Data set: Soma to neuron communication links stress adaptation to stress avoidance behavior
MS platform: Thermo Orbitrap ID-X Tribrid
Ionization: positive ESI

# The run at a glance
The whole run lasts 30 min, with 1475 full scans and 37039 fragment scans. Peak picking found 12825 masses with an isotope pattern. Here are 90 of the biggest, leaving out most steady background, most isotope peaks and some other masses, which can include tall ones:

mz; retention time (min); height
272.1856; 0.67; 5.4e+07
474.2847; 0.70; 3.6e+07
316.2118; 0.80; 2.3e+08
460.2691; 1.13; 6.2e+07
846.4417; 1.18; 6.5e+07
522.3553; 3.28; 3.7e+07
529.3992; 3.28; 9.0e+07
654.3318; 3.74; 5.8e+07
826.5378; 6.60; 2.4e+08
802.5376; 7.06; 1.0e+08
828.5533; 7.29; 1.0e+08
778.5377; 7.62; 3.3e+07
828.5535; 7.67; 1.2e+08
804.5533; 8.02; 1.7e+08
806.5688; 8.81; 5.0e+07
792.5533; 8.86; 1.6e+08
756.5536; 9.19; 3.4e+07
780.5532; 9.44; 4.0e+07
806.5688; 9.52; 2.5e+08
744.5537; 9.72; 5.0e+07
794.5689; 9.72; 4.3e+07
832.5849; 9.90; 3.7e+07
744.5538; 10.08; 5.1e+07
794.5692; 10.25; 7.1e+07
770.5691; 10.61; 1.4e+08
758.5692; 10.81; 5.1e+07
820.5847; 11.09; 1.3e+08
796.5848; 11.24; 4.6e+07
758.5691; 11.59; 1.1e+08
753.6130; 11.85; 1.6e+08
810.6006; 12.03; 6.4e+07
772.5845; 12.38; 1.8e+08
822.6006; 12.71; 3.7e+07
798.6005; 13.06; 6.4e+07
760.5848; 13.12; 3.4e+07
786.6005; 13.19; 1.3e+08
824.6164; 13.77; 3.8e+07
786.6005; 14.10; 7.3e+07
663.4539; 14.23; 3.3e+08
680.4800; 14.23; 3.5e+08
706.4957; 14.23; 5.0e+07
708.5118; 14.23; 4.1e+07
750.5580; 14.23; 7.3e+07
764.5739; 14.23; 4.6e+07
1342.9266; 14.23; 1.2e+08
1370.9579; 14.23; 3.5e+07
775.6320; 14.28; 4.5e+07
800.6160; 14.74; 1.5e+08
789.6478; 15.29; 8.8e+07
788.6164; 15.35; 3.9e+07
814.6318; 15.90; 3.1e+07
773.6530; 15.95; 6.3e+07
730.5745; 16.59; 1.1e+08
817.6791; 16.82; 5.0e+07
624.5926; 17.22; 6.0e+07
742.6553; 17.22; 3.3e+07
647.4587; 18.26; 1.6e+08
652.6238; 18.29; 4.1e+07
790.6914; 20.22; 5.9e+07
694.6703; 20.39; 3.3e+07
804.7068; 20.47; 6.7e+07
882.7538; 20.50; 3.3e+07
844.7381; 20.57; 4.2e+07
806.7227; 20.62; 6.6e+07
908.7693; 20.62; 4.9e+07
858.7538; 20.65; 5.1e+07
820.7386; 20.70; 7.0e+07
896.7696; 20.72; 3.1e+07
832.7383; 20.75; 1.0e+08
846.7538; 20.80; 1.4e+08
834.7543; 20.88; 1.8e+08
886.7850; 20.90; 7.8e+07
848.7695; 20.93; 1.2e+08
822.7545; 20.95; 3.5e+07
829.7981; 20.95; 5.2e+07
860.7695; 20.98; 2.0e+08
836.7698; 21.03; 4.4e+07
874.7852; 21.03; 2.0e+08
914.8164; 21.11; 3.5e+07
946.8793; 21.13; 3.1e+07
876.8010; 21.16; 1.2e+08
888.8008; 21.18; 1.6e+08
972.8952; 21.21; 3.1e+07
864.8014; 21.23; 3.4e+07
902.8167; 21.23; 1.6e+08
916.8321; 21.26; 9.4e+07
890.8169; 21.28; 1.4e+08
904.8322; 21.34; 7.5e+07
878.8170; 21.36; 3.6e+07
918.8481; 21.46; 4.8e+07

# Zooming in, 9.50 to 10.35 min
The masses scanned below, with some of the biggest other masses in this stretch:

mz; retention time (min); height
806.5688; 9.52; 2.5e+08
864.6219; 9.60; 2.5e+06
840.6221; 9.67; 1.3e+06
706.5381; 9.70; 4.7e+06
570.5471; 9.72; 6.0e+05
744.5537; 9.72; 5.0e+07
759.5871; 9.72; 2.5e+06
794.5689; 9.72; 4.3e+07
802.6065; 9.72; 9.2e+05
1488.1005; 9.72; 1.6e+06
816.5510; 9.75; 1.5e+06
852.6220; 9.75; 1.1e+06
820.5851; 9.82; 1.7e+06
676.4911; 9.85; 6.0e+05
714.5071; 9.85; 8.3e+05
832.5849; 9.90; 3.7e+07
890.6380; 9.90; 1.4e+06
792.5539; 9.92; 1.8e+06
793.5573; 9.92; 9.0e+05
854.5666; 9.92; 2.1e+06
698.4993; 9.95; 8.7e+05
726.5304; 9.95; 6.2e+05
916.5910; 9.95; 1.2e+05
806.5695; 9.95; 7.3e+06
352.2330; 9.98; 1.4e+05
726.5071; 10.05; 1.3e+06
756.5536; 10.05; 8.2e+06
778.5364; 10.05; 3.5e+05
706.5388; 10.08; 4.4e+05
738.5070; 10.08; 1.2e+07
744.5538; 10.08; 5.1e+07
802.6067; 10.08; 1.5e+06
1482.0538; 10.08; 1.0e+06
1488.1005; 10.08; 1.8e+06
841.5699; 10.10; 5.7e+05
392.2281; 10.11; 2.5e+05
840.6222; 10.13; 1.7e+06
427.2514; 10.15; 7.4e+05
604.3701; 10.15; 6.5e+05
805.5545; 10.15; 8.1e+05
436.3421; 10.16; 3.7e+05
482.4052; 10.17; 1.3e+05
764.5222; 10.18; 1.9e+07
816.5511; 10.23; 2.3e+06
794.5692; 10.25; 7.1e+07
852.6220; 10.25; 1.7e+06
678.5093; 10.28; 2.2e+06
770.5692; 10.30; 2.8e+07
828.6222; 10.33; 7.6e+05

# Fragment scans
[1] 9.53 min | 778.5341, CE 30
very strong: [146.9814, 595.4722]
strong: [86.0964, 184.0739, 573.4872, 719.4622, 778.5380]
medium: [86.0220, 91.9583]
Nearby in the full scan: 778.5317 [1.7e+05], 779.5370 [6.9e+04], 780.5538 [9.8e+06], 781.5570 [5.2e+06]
Tentative composition C42H78NNaO8P+.
Peak formulas, by exact mass: 778.5380 C42H78NNaO8P+ (precursor); 719.4622 C39H69NaO8P+ (C3H9N lost); 595.4722 C39H63O4+; 573.4872 C37H65O4+; 146.9814 C2H5NaO4P+; 86.0964 C5H12N+; 86.0220 CH5NNaO2+

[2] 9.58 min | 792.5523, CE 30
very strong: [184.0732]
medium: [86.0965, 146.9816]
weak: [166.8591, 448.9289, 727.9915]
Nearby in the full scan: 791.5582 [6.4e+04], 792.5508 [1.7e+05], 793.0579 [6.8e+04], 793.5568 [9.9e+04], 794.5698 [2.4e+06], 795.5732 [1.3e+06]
Tentative composition C45H79NO8P+.
Peak formulas, by exact mass: 184.0732 C5H15NO4P+; 86.0965 C5H12N+

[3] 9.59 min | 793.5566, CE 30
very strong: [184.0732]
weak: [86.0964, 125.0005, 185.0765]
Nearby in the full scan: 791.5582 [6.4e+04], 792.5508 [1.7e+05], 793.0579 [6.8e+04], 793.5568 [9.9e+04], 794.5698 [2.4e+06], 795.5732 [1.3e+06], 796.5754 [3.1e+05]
Likely formula C45H78NO8P ([M+H]+, ion C45H79NO8P+). What was isolated is the M+1 isotope of that ion.

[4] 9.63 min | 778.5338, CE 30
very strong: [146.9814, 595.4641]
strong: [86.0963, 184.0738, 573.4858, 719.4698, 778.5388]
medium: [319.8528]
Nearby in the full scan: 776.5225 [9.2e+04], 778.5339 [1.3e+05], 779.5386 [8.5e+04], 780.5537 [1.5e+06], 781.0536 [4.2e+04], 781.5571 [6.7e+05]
Tentative composition C42H78NNaO8P+.
Peak formulas, by exact mass: 778.5388 C42H78NNaO8P+ (precursor); 146.9814 C2H5NaO4P+; 86.0963 C5H12N+

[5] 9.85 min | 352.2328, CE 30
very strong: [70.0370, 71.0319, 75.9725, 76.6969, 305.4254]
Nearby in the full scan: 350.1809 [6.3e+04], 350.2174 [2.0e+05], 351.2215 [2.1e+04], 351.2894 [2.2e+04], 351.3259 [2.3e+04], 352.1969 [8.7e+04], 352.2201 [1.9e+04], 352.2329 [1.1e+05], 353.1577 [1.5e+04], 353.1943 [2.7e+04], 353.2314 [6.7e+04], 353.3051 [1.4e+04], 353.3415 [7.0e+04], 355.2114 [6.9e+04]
Ion formula C16H34NO7+; adduct and structure open. Another ion of the same compound would help confirm this. Much of the strong signal is not assigned to this ion. The spectrum may be mixed.

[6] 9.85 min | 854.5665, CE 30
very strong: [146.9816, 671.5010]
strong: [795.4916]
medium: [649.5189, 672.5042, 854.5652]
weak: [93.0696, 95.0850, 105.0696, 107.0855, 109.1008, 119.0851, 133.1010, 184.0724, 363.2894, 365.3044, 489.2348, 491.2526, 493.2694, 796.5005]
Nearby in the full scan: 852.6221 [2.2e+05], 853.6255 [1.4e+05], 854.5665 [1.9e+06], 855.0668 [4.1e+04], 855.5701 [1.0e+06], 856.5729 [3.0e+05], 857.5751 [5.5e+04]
Likely formula C48H82NO8P ([M+Na]+, ion C48H82NNaO8P+).
Peak formulas, by exact mass: 854.5652 C48H82NNaO8P+ (precursor); 795.4916 C45H73NaO8P+ (C3H9N lost); 649.5189 C43H69O4+; 146.9816 C2H5NaO4P+

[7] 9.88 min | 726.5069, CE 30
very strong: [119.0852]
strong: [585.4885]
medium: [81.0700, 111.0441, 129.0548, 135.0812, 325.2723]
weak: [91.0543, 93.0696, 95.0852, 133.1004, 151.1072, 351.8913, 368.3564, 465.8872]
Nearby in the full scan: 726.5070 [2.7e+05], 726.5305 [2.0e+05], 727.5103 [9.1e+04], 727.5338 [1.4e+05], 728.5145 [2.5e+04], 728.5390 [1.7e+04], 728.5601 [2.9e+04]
PE 35:4, C40H72NO8P, [M+H]+; phosphatidylethanolamine by its class-specific fragments. Only the total of carbons and double bonds is known.
Peak formulas, by exact mass: 585.4885 C38H65O4+ (C2H8NO4P lost); 325.2723 C20H37O3+; 135.0812 C9H11O+; 129.0548 C6H9O3+; 119.0852 C9H11+; 111.0441 C6H7O2+; 81.0700 C6H9+

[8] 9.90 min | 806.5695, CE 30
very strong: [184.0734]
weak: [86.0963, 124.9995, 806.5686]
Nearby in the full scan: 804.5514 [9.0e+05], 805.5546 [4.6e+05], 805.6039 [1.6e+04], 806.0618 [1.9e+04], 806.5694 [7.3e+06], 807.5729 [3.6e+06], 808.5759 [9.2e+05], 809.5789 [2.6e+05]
Lipid PC 38:6 (C46H80NO8P, [M+H]+); chains and positions are not fixed.
Peak formulas, by exact mass: 806.5686 C46H81NO8P+ (precursor); 184.0734 C5H15NO4P+

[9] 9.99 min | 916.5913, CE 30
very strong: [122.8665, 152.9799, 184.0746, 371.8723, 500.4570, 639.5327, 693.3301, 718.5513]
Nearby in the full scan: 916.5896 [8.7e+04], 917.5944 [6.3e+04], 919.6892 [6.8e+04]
Level 4: C48H87NO13P+.
Peak formulas, by exact mass: 718.5513 C43H77NO5P+ (C5H10O8 lost); 184.0746 C12H10NO+

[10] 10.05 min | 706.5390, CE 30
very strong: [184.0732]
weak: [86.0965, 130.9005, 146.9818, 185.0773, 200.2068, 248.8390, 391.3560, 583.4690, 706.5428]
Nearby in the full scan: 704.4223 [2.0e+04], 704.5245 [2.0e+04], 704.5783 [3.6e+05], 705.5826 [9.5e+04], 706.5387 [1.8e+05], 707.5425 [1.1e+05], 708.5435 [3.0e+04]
PC 30:0, C38H76NO8P, [M+H]+; phosphatidylcholine by its class-specific fragments. Only the total of carbons and double bonds is known.
Peak formulas, by exact mass: 706.5428 C38H77NO8P+ (precursor); 184.0732 C5H15NO4P+

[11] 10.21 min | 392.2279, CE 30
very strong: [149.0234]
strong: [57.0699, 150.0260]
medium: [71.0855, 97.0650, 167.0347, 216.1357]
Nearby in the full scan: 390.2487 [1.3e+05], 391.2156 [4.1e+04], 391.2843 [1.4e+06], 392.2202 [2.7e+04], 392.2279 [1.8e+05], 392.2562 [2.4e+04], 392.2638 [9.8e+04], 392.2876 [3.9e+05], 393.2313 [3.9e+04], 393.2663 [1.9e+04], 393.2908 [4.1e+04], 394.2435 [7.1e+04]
Tentative composition C18H34NO8+. The call may need more than this one scan. The spectrum may be mixed.
Peak formulas, by exact mass: 149.0234 C8H5O3+; 97.0650 C6H9O+; 71.0855 C5H11+; 57.0699 C4H9+

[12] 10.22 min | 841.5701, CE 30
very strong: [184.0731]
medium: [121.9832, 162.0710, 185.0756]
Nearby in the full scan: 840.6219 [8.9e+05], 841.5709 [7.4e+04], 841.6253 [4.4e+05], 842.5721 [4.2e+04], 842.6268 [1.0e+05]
Tentative composition C45H82N2O10P+. The spectrum may be mixed.
Peak formulas, by exact mass: 184.0731 C5H15NO4P+

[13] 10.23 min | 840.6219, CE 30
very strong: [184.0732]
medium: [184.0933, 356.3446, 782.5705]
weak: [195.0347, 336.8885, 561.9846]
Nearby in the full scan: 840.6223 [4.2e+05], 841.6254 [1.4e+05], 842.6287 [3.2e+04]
Tentative composition C46H87N3O8P+. Another ion of the same compound would help confirm this.
Peak formulas, by exact mass: 782.5705 C44H81NO8P+ (C2H6N2 lost); 184.0933 C4H14N3O5+; 184.0732 C5H15NO4P+

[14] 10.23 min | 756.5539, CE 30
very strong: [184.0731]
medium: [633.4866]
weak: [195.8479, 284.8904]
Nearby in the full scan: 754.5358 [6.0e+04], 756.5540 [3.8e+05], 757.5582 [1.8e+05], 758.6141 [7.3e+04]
Likely the lipid PC 34:3 (C42H78NO8P, [M+H]+).
Peak formulas, by exact mass: 184.0731 C5H15NO4P+

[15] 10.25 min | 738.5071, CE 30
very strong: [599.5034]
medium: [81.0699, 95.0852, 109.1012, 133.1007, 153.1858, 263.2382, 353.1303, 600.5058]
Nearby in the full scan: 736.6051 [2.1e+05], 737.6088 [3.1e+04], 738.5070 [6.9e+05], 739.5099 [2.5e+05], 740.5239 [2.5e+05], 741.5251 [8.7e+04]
Tentative composition C41H73NO8P+. Class: Glycerophospholipids.
Peak formulas, by exact mass: 599.5034 C39H67O4+ (C2H6NO4P lost); 353.1303 C21H22O3P+; 133.1007 C10H13+; 109.1012 C8H13+; 95.0852 C7H11+; 81.0699 C6H9+

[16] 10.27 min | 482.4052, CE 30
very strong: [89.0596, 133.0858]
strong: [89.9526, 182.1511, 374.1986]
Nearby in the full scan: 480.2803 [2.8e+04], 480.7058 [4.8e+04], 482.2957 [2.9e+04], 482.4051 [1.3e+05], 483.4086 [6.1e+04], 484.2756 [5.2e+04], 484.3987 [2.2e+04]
Likely formula C25H52O7 ([M+NH4]+, ion C25H56NO7+). This scan alone may not settle the call.
Structure candidates for C25H52O7 [M+NH4]+, most likely first: CCCCCCCCCCCCCOCCOCCOCCOCCOCCOCCO: 0.34; something else: 0.66

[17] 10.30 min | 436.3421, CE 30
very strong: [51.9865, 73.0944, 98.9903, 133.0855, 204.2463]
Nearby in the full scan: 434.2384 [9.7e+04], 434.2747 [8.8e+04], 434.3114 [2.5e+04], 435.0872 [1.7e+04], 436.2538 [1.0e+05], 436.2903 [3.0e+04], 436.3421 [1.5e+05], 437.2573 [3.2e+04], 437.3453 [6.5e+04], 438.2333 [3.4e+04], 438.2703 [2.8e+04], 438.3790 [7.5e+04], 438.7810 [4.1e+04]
Tentative composition C26H46NO4+. Much of the strong signal is not assigned to this ion.

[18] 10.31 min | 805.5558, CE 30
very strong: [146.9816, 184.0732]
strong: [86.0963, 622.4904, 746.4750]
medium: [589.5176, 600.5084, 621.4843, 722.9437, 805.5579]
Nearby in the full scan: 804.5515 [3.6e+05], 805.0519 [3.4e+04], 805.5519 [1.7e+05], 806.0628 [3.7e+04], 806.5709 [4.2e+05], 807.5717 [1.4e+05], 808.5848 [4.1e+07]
Ion formula C44H80NNaO8P+; adduct and structure open. What was isolated is the M+1 isotope of that ion.

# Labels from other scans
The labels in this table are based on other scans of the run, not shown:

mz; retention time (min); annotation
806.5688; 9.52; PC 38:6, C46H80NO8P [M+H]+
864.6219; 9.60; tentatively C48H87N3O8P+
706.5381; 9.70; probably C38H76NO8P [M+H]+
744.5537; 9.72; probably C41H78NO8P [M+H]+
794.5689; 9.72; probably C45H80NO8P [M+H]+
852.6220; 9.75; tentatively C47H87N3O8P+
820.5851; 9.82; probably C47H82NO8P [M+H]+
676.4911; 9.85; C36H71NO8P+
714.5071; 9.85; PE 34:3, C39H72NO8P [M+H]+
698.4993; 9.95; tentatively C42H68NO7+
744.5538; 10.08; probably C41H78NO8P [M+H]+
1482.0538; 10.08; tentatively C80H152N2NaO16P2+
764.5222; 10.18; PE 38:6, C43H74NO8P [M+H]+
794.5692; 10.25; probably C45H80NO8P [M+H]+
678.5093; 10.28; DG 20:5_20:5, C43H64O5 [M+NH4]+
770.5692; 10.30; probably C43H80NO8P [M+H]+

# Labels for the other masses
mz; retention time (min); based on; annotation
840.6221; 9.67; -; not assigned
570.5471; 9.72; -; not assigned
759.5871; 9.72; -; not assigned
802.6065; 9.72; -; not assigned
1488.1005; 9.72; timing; probably [2M+H]+ of the molecule that gives 744.5537 (C41H78NO8P)
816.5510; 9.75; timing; probably [M+Na]+ of the molecule that gives 794.5689 (C45H80NO8P)
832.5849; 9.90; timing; probably [M+H]+ of the molecule that gives 854.5666 (C48H82NO8P)
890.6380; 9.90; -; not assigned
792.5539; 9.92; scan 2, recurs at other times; tentatively C45H79NO8P+ (perhaps background, or a peak's tail)
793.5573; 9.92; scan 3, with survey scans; probably an isotope peak of 792.5539
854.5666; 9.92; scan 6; probably C48H82NO8P [M+Na]+
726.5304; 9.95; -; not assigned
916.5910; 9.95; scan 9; C48H87NO13P+
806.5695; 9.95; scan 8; PC 38:6, C46H80NO8P [M+H]+
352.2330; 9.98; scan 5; probably C16H34NO7+ (the spectrum may be mixed)
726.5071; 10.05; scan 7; PE 35:4, C40H72NO8P [M+H]+
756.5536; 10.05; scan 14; likely PC 34:3, C42H78NO8P [M+H]+
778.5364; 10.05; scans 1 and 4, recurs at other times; tentatively C42H78NNaO8P+ (perhaps background, or a peak's tail)
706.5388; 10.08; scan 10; PC 30:0, C38H76NO8P [M+H]+
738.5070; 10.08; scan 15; tentatively C41H73NO8P+
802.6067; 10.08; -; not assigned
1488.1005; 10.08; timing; probably [2M+H]+ of the molecule that gives 744.5538 (C41H78NO8P)
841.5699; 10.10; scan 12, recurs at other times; tentatively C45H82N2O10P+ (the spectrum may be mixed) (perhaps background, or a peak's tail)
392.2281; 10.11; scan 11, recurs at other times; tentatively C18H34NO8+ (the spectrum may be mixed) (perhaps background, or a peak's tail)
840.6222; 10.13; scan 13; tentatively C46H87N3O8P+
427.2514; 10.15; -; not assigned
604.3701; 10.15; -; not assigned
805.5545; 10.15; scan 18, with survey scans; probably an isotope peak of 804.5511
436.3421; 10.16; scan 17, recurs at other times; tentatively C26H46NO4+ (the spectrum may be mixed) (perhaps background, or a peak's tail)
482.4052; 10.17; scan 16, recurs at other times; probably C25H52O7 [M+NH4]+ (perhaps background, or a peak's tail)
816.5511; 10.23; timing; probably [M+Na]+ of the molecule that gives 794.5692 (C45H80NO8P)
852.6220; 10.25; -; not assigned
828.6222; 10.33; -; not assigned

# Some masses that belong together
- At 9.72 min, 2 masses probably come from one molecule, C41H78NO8P: 744.5537 [M+H]+ and 1488.1005 [2M+H]+.
- At 9.72 min, 2 masses probably come from one molecule, C45H80NO8P: 794.5689 [M+H]+ and 816.5510 [M+Na]+.
- At 9.92 min, 2 masses probably come from one molecule, C48H82NO8P: 854.5666 [M+Na]+ and 832.5849 [M+H]+.
- At 10.08 min, 2 masses probably come from one molecule, C41H78NO8P: 744.5538 [M+H]+ and 1488.1005 [2M+H]+.
- At 10.25 min, 2 masses probably come from one molecule, C45H80NO8P: 794.5692 [M+H]+ and 816.5511 [M+Na]+.